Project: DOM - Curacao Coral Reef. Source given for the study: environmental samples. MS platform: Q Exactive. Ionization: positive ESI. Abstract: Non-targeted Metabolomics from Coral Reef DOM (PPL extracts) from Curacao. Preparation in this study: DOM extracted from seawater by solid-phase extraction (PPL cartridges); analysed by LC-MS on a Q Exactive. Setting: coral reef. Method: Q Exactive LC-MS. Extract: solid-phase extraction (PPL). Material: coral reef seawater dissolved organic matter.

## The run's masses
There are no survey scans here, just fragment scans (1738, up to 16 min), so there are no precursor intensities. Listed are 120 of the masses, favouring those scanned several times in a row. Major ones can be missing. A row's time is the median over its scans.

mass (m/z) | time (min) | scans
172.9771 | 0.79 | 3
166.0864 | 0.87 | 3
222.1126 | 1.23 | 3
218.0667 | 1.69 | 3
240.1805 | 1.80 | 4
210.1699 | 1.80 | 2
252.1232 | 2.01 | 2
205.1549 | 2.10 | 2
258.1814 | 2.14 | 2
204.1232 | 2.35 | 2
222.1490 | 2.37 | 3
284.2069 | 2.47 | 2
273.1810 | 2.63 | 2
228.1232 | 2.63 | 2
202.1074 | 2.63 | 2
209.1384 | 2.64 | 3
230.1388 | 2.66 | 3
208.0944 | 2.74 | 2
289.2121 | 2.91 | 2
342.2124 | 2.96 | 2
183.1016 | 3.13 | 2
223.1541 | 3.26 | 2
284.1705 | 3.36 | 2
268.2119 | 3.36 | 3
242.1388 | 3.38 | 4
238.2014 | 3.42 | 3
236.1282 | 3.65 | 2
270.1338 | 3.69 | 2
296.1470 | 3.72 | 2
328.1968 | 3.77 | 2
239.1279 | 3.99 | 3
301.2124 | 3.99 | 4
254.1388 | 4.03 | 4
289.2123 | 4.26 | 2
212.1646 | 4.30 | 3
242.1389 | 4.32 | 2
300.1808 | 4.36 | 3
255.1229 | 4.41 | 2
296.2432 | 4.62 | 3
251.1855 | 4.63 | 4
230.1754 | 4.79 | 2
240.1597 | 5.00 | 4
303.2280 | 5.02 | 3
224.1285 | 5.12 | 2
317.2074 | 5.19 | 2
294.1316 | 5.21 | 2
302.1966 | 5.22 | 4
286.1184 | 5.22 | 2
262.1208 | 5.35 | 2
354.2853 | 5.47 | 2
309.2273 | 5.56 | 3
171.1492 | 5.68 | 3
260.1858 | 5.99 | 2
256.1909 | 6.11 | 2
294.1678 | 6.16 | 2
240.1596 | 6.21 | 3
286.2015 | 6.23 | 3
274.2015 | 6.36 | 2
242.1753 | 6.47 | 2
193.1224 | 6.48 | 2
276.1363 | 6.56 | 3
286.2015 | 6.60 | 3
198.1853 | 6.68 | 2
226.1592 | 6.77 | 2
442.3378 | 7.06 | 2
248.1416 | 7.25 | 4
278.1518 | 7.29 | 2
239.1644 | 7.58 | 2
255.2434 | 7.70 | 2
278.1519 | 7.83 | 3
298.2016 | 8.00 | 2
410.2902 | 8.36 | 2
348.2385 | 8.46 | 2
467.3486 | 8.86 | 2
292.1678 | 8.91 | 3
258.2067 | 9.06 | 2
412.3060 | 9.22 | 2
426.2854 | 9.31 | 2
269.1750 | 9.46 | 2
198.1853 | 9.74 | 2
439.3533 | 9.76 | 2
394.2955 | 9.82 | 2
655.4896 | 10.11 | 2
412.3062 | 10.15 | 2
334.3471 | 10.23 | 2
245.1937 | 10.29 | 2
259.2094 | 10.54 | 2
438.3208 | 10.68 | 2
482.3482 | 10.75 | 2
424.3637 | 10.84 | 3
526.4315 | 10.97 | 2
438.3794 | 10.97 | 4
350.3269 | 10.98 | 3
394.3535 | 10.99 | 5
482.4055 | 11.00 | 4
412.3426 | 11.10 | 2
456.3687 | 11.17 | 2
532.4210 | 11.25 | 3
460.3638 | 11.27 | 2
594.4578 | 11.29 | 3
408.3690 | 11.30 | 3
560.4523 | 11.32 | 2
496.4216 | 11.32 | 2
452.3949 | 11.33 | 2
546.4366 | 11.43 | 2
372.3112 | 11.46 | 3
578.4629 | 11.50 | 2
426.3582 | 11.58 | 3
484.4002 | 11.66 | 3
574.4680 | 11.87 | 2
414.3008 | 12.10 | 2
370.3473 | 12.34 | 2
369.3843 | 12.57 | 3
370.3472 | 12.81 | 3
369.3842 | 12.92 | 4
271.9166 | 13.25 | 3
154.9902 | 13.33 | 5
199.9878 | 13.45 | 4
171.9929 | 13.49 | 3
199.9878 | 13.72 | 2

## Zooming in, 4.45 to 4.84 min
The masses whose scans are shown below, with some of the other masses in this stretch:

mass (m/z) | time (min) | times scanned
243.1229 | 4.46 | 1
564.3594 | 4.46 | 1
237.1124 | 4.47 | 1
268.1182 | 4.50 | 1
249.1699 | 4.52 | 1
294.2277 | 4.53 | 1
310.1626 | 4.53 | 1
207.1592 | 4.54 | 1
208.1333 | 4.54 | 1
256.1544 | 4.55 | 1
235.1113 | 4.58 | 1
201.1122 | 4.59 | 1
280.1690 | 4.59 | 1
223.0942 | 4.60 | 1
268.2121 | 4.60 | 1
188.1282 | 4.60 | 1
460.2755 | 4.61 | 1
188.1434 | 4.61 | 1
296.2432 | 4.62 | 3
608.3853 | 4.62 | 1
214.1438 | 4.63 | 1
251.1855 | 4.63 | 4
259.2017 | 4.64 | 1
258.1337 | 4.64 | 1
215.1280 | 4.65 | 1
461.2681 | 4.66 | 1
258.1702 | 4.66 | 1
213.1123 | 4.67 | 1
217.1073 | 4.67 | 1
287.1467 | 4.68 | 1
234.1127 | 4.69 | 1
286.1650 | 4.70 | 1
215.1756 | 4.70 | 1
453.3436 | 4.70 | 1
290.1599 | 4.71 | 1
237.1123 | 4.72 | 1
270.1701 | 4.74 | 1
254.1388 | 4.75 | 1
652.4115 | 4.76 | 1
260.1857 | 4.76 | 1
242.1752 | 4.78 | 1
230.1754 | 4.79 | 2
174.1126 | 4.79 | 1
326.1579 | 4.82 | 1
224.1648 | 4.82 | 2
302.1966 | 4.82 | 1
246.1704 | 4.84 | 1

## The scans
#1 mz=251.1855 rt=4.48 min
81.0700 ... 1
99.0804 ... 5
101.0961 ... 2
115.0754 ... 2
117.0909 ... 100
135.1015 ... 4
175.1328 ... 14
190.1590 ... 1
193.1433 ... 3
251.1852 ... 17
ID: Composition C12H27O5+; not identified further.
Assigned peaks: 251.1852 C12H27O5+ (precursor); 175.1328 C9H19O3+ (loss of C3H8O2); 135.1015 C6H15O3+; 117.0909 C6H13O2+; 99.0804 C6H11O+

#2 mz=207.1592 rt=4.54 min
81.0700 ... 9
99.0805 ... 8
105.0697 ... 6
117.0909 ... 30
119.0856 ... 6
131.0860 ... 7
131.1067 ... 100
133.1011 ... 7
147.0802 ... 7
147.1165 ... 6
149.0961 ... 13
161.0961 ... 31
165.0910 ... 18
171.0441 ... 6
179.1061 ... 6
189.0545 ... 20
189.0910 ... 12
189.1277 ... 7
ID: Ion C10H23O4+, likely [M+H]+ of C10H22O4; structure open. Class: Organooxygen compounds.
Assigned peaks: 131.1067 C7H15O2+ (loss of C3H8O2); 119.0856 C9H11+; 117.0909 C6H13O2+ (loss of C4H10O2); 105.0697 C8H9+; 99.0805 C6H11O+; 81.0700 C6H9+

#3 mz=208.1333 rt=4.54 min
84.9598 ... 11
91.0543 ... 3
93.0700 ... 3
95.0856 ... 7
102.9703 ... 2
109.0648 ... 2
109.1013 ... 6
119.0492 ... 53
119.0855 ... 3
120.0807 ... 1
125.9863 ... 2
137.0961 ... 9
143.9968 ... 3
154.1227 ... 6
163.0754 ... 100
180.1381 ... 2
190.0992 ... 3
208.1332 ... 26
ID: Composition C12H18NO2+; not identified further.
Assigned peaks: 208.1332 C12H18NO2+ (precursor); 163.0754 C10H11O2+ (loss of C2H7N); 154.1227 C9H16NO+ (loss of C3H2O); 137.0961 C9H13O+ (loss of C3H5NO); 119.0492 C8H7O+ (loss of C4H11NO); 109.1013 C8H13+ (loss of C4H5NO2); 95.0856 C7H11+

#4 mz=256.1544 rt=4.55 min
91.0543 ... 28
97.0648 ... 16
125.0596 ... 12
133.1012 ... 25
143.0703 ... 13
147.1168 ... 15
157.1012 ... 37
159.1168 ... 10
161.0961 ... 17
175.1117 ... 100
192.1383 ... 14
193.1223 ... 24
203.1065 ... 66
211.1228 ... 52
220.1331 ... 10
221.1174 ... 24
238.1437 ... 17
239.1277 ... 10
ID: Composition C13H22NO4+; not identified further.
Assigned peaks: 239.1277 C13H19O4+ (loss of NH3); 238.1437 C13H20NO3+ (loss of H2O); 221.1174 C13H17O3+ (loss of H2O + NH3); 220.1331 C13H18NO2+ (loss of 2 H2O); 203.1065 C13H15O2+ (loss of 2 H2O + NH3); 193.1223 C12H17O2+ (loss of CH5NO2); 192.1383 C12H18NO+ (loss of CH2O2 + H2O); 175.1117 C12H15O+; 161.0961 C11H13O+; 159.1168 C12H15+; 157.1012 C12H13+; 147.1168 C11H15+; 143.0703 C7H11O3+; 133.1012 C10H13+; 125.0596 C7H9O2+; 97.0648 C6H9O+; 91.0543 C7H7+

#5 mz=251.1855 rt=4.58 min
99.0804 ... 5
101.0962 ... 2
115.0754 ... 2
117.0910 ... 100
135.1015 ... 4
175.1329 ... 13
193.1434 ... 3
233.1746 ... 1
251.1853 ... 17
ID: Composition C12H27O5+; not identified further. Class: Organooxygen compounds.
Assigned peaks: 251.1853 C12H27O5+ (precursor); 175.1329 C9H19O3+ (loss of C3H8O2); 117.0910 C6H13O2+; 99.0804 C6H11O+

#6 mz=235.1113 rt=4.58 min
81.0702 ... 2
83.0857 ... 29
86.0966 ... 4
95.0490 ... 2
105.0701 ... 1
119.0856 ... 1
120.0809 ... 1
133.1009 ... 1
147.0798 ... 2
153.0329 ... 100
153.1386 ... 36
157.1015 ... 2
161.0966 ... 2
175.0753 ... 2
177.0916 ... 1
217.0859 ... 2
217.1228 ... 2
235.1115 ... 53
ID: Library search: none. Tentative formulas, best first: C9H19N2O3S+ 0.77. The first would be C9H18N2O3S as [M+H]+. Under C9H19N2O3S+: fragment formulas: 153.1386 C9H17N2+, 153.0329 C3H9N2O3S+, 83.0857 C6H11+.

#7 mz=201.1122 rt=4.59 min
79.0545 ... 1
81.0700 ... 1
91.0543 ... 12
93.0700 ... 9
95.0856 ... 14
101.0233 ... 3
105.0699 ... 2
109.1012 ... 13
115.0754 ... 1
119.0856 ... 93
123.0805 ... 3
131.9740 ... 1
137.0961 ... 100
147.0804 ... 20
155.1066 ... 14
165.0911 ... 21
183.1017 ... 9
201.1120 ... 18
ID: Composition C10H17O4+; not identified further.
Assigned peaks: 201.1120 C10H17O4+ (precursor); 183.1017 C10H15O3+ (loss of H2O); 165.0911 C10H13O2+ (loss of 2 H2O); 155.1066 C9H15O2+ (loss of CH2O2); 147.0804 C10H11O+ (loss of 3 H2O); 137.0961 C9H13O+ (loss of CH2O2 + H2O); 119.0856 C9H11+; 109.1012 C8H13+ (loss of C2H4O4); 95.0856 C7H11+; 93.0700 C7H9+; 91.0543 C7H7+

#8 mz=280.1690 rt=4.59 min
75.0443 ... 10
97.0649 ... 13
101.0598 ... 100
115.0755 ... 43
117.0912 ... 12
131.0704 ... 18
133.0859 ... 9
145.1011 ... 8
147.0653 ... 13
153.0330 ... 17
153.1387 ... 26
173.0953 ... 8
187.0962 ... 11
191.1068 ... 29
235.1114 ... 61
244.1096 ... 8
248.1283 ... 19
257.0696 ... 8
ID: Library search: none. Tentative formulas, best first: C11H26N3O3S+ 0.19. Precursor loses C2H7N to 235.1114. Fragments with one fitting formula: 145.1011 C11H13+, 133.0859 C6H13O3+, 131.0704 C6H11O3+, 117.0912 C6H13O2+, 115.0755 C6H11O2+, 101.0598 C5H9O2+, 97.0649 C6H9O+, 75.0443 C3H7O2+.

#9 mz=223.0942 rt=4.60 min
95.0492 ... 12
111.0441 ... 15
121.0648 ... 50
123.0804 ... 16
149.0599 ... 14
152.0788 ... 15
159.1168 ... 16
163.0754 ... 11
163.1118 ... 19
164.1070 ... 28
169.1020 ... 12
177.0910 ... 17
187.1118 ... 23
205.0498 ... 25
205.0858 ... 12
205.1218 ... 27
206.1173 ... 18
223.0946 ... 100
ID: Ion formula probably C10H16NaO4+.

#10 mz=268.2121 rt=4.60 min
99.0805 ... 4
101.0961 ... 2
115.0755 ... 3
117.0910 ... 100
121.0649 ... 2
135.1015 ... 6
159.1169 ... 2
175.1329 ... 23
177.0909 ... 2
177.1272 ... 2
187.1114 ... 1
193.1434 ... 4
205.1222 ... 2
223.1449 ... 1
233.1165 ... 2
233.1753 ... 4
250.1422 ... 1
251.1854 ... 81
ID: Ion C12H30NO5+, likely [M+NH4]+ of C12H26O5; structure open.
Possible structures for C12H26O5 [M+NH4]+ (probability): 0.22 3-[3-[3-(3-hydroxypropoxy)propoxy]propoxy]propan-1-ol, OCCCOCCCOCCCOCCCO; 0.10 CC(O)COCC(C)OC(C)COCC(C)O; 0.03 CC(O)COC(C)COCC(C)OCC(C)O; 0.65 none of these
Assigned peaks: 251.1854 C12H27O5+ (loss of NH3); 193.1434 C9H21O4+ (loss of C3H9NO); 175.1329 C9H19O3+; 135.1015 C6H15O3+; 117.0910 C6H13O2+; 99.0805 C6H11O+

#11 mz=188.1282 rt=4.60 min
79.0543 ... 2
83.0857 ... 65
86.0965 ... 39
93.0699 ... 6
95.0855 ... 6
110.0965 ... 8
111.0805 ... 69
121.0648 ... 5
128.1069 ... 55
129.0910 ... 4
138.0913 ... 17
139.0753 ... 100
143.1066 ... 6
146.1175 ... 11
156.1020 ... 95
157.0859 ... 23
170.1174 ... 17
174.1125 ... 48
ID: Composition C9H18NO3+; not identified further.
Assigned peaks: 174.1125 C8H16NO3+ (loss of CH2); 170.1174 C9H16NO2+ (loss of H2O); 157.0859 C8H13O3+ (loss of CH5N); 156.1020 C8H14NO2+ (loss of CH4O); 146.1175 C7H16NO2+ (loss of C2H2O); 143.1066 C8H15O2+ (loss of CH3NO); 139.0753 C8H11O2+; 138.0913 C8H12NO+; 128.1069 C7H14NO+ (loss of C2H4O2); 121.0648 C8H9O+; 111.0805 C7H11O+ (loss of C2H7NO2); 110.0965 C7H12N+ (loss of C2H6O3); 95.0855 C7H11+ (loss of C2H7NO3); 93.0699 C7H9+; 86.0965 C5H12N+; 83.0857 C6H11+

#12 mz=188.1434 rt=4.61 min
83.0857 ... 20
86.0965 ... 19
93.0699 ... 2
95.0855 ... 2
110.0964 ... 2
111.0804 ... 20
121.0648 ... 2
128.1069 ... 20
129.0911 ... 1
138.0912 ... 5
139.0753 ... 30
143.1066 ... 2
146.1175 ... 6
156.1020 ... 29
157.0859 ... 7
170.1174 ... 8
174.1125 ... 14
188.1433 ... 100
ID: Ion formula probably C13H18N+. This scan alone may not settle the call.

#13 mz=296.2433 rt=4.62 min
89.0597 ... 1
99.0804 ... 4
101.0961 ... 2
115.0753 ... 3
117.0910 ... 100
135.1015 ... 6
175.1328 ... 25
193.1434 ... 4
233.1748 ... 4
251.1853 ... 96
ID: [M+NH4]+ of C14H30O5; best candidate, uncertain: CCOCC(C)OCC(C)OCC(C)OCC(C)O.
Possible structures for C14H30O5 [M+NH4]+ (probability): 0.62 CCOCC(C)OCC(C)OCC(C)OCC(C)O; 0.06 2-[2-[2-(2-ethoxypropoxy)propoxy]propoxy]propan-1-ol, CCOC(C)COC(C)COC(C)COC(C)CO; 0.32 none of these
Assigned peaks: 251.1853 C12H27O5+ (loss of C2H7N); 233.1748 C12H25O4+; 135.1015 C6H15O3+; 117.0910 C6H13O2+; 99.0804 C6H11O+

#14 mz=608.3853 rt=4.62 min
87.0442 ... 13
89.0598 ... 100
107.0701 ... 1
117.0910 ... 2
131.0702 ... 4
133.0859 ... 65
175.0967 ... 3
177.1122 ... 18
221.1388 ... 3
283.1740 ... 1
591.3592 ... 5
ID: Formula C26H54O14, ion [M+NH4]+. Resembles HO-PEG13-OH (OCCOCCOCCOCCOCCOCCOCCOCCOCCOCCOCCOCCOCCO) but not peak for peak; possibly an isomer.
Assigned peaks: 221.1388 C10H21O5+; 177.1122 C8H17O4+; 133.0859 C6H13O3+; 117.0910 C6H13O2+; 89.0598 C4H9O2+; 87.0442 C4H7O2+

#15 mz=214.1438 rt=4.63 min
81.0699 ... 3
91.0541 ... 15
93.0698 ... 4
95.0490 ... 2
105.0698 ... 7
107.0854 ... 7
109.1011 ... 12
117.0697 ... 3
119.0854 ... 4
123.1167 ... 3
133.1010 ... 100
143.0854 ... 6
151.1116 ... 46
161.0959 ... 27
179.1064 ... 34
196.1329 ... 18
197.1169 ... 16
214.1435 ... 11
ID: Composition C11H20NO3+; not identified further.
Assigned peaks: 214.1435 C11H20NO3+ (precursor); 197.1169 C11H17O3+ (loss of NH3); 196.1329 C11H18NO2+ (loss of H2O); 179.1064 C11H15O2+ (loss of H2O + NH3); 161.0959 C11H13O+ (loss of 2 H2O + NH3); 151.1116 C10H15O+ (loss of CH5NO2); 143.0854 C11H11+; 133.1010 C10H13+; 109.1011 C8H13+; 107.0854 C8H11+; 105.0698 C8H9+; 91.0541 C7H7+

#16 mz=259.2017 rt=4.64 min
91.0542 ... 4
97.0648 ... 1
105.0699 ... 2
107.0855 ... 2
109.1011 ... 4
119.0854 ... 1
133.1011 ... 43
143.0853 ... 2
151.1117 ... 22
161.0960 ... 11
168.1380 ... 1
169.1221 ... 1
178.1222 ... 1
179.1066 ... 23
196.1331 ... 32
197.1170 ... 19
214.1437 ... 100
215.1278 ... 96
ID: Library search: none. No formula scored well. Precursor loses C2H7N to 214.1437. Fragments with one fitting formula: 151.1117 C10H15O+.

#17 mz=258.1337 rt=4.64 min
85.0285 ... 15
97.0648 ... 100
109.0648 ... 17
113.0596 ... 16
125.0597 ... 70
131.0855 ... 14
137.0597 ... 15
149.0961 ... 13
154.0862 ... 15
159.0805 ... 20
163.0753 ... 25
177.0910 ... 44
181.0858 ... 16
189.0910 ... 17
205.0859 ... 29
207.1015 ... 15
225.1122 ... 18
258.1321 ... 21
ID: Composition C12H20NO5+; not identified further.
Assigned peaks: 258.1321 C12H20NO5+ (precursor); 205.0859 C12H13O3+ (loss of 2 H2O + NH3); 181.0858 C10H13O3+ (loss of C2H7NO2); 177.0910 C11H13O2+; 163.0753 C10H11O2+; 159.0805 C11H11O+; 154.0862 C8H12NO2+; 149.0961 C10H13O+; 137.0597 C8H9O2+; 131.0855 C10H11+; 125.0597 C7H9O2+; 113.0596 C6H9O2+; 109.0648 C7H9O+; 97.0648 C6H9O+; 85.0285 C4H5O2+

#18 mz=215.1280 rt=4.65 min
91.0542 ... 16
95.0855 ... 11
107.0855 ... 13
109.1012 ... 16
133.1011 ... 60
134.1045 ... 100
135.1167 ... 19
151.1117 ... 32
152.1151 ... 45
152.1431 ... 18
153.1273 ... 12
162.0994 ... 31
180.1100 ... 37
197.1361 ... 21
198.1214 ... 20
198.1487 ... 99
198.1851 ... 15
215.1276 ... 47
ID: Composition C11H19O4+; not identified further. This ion alone may not settle the call. Much of the strong signal is not assigned to this ion.

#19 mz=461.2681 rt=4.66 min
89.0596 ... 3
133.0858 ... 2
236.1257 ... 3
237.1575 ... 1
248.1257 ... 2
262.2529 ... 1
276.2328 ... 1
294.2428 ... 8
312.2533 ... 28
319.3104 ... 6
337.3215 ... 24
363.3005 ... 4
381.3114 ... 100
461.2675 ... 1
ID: Ion formula probably C22H41N2O6S+.
Possible structures for C22H40N2O6S [M+H]+ (probability): 0.17 methyl 9-imidazol-1-yl-10-sulfooxyoctadecanoate, CCCCCCCCC(OS(=O)(=O)O)C(CCCCCCCC(=O)OC)n1ccnc1; 0.83 none of these
Assigned peaks: 461.2675 C22H41N2O6S+ (precursor); 381.3114 C22H41N2O3+ (loss of SO3); 337.3215 C21H41N2O+; 319.3104 C21H39N2+; 312.2533 C18H34NO3+; 294.2428 C18H32NO2+

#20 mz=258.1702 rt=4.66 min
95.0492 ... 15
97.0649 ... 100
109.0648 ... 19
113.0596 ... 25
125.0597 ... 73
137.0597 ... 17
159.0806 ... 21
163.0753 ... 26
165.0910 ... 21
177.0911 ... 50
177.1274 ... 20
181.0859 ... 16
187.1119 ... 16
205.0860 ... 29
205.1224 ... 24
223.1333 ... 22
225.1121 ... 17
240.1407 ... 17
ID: Ion formula probably C13H24NO4+.
Assigned peaks: 223.1333 C13H19O3+ (loss of H2O + NH3); 205.1224 C13H17O2+ (loss of 2 H2O + NH3); 187.1119 C13H15O+; 181.0859 C10H13O3+; 177.1274 C12H17O+; 177.0911 C11H13O2+; 165.0910 C10H13O2+; 163.0753 C10H11O2+; 159.0806 C11H11O+; 137.0597 C8H9O2+; 125.0597 C7H9O2+; 113.0596 C6H9O2+; 109.0648 C7H9O+; 97.0649 C6H9O+; 95.0492 C6H7O+

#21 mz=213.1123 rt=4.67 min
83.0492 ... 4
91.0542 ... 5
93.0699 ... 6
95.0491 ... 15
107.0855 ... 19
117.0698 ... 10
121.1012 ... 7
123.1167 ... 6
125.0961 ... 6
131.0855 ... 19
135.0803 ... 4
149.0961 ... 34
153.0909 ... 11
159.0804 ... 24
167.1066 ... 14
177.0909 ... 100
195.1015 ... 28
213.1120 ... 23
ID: Ion C11H17O4+, likely [M+H]+ of C11H16O4; structure open.
Assigned peaks: 213.1120 C11H17O4+ (precursor); 195.1015 C11H15O3+ (loss of H2O); 177.0909 C11H13O2+ (loss of 2 H2O); 167.1066 C10H15O2+ (loss of CH2O2); 159.0804 C11H11O+ (loss of 3 H2O); 153.0909 C9H13O2+ (loss of C2H4O2); 149.0961 C10H13O+ (loss of CH2O2 + H2O); 135.0803 C9H11O+ (loss of C2H6O3); 131.0855 C10H11+; 125.0961 C8H13O+ (loss of C3H4O3); 123.1167 C9H15+ (loss of C2H2O4); 117.0698 C9H9+; 107.0855 C8H11+; 95.0491 C6H7O+; 93.0699 C7H9+; 91.0542 C7H7+

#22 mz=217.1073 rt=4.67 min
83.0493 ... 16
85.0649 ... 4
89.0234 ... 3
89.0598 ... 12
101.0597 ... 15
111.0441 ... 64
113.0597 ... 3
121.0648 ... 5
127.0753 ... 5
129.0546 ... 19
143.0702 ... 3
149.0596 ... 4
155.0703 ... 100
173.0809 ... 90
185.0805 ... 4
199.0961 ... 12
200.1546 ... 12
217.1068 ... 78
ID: Composition C10H17O5+; not identified further.
Assigned peaks: 217.1068 C10H17O5+ (precursor); 199.0961 C10H15O4+ (loss of H2O); 185.0805 C9H13O4+ (loss of CH4O); 173.0809 C8H13O4+ (loss of C2H4O); 155.0703 C8H11O3+ (loss of C2H6O2); 149.0596 C9H9O2+; 129.0546 C6H9O3+ (loss of C4H8O2); 127.0753 C7H11O2+ (loss of C3H6O3); 121.0648 C8H9O+; 111.0441 C6H7O2+; 101.0597 C5H9O2+; 89.0598 C4H9O2+; 83.0493 C5H7O+

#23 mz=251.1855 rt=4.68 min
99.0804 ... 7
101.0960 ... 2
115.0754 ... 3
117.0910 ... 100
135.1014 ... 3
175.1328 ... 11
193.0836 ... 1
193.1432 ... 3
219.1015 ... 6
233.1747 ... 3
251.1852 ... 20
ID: Elutes with scan 10, and together they fit one molecule, C12H26O5, as [M+NH4]+ there and [M+H]+ here. So this ion is probably C12H27O5+.
Assigned peaks: 251.1852 C12H27O5+ (precursor); 175.1328 C9H19O3+ (loss of C3H8O2); 117.0910 C6H13O2+; 99.0804 C6H11O+

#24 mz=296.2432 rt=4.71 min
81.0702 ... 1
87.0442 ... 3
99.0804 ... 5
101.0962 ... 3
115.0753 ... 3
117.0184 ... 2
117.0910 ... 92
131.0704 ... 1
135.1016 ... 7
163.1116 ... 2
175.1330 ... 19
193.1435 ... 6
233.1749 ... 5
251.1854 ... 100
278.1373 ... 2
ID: [M+NH4]+ of C14H30O5; best candidate, uncertain: CCOCC(C)OCC(C)OCC(C)OCC(C)O.
Possible structures for C14H30O5 [M+NH4]+ (probability): 0.62 CCOCC(C)OCC(C)OCC(C)OCC(C)O; 0.06 2-[2-[2-(2-ethoxypropoxy)propoxy]propoxy]propan-1-ol, CCOC(C)COC(C)COC(C)COC(C)CO; 0.32 none of these
Assigned peaks: 251.1854 C12H27O5+ (loss of C2H7N); 233.1749 C12H25O4+; 193.1435 C9H21O4+; 135.1016 C6H15O3+; 117.0910 C6H13O2+; 99.0804 C6H11O+

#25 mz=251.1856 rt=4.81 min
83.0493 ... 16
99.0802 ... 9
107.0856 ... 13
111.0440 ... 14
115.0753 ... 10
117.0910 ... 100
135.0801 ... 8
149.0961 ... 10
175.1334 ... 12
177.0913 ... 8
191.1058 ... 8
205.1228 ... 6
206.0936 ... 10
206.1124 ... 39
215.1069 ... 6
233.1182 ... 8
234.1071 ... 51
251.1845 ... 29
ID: This mass peaks at the same time as that of scan 10, and the two masses fit one molecule, C12H26O5, as [M+NH4]+ there and [M+H]+ here. That would make the ion C12H27O5+.
Assigned peaks: 251.1845 C12H27O5+ (precursor); 175.1334 C9H19O3+ (loss of C3H8O2); 149.0961 C10H13O+; 135.0801 C9H11O+; 117.0910 C6H13O2+; 115.0753 C6H11O2+; 111.0440 C6H7O2+; 107.0856 C8H11+; 99.0802 C6H11O+; 83.0493 C5H7O+

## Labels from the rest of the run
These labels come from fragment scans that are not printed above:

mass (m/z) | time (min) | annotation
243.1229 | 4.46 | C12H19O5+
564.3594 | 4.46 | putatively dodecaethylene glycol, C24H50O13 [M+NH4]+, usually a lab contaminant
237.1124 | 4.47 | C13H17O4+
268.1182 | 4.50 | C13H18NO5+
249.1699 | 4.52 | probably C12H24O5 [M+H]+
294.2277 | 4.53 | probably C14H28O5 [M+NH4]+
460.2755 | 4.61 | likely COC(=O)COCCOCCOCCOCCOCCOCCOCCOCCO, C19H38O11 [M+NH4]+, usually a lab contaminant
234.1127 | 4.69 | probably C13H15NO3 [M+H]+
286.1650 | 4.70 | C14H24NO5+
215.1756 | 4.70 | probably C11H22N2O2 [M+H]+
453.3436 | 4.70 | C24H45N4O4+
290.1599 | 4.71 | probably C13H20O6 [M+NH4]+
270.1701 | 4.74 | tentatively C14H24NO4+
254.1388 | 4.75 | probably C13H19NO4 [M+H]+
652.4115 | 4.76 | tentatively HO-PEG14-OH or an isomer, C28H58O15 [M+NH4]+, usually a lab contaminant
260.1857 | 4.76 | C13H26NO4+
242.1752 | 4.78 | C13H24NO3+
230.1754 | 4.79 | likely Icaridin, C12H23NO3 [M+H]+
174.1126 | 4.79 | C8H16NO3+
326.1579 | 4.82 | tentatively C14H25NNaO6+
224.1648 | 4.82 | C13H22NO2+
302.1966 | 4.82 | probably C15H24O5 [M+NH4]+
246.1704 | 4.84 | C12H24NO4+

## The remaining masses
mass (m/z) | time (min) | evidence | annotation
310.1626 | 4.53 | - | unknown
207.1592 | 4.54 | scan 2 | probably C10H22O4 [M+H]+
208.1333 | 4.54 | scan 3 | C12H18NO2+
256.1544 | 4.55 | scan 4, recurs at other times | C13H22NO4+ (perhaps background, or a peak's tail)
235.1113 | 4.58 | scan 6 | unknown
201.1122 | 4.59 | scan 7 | C10H17O4+
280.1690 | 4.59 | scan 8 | unknown
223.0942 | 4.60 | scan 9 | tentatively C10H16NaO4+
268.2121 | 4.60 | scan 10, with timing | probably [M+NH4]+ of the molecule that gives 251.1855 (C12H26O5)
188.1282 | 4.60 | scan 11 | C9H18NO3+
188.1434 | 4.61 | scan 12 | tentatively C13H18N+
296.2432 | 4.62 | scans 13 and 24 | tentatively CCOCC(C)OCC(C)OCC(C)OCC(C)O, C14H30O5 [M+NH4]+, usually a lab contaminant
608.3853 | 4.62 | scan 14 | tentatively HO-PEG13-OH or an isomer, C26H54O14 [M+NH4]+, usually a lab contaminant
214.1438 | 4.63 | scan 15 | C11H20NO3+
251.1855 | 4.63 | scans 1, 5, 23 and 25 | probably C12H26O5 [M+H]+
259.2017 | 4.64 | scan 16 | unknown
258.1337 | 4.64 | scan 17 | C12H20NO5+
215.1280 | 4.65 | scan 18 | probably C11H19O4+ (the spectrum may be mixed)
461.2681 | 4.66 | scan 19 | tentatively C22H41N2O6S+
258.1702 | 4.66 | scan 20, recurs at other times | tentatively C13H24NO4+ (perhaps background, or a peak's tail)
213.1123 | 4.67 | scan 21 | probably C11H16O4 [M+H]+
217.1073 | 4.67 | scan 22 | C10H17O5+
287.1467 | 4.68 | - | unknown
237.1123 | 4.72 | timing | probably [M+H-NH3]+ of the molecule that gives 254.1388 (C13H19NO4)

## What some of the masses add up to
- At 4.63 min, 2 masses probably come from one molecule, C12H26O5: 251.1855 [M+H]+ and 268.2121 [M+NH4]+.
- At 4.75 min, 2 masses probably come from one molecule, C13H19NO4: 254.1388 [M+H]+ and 237.1123 [M+H-NH3]+.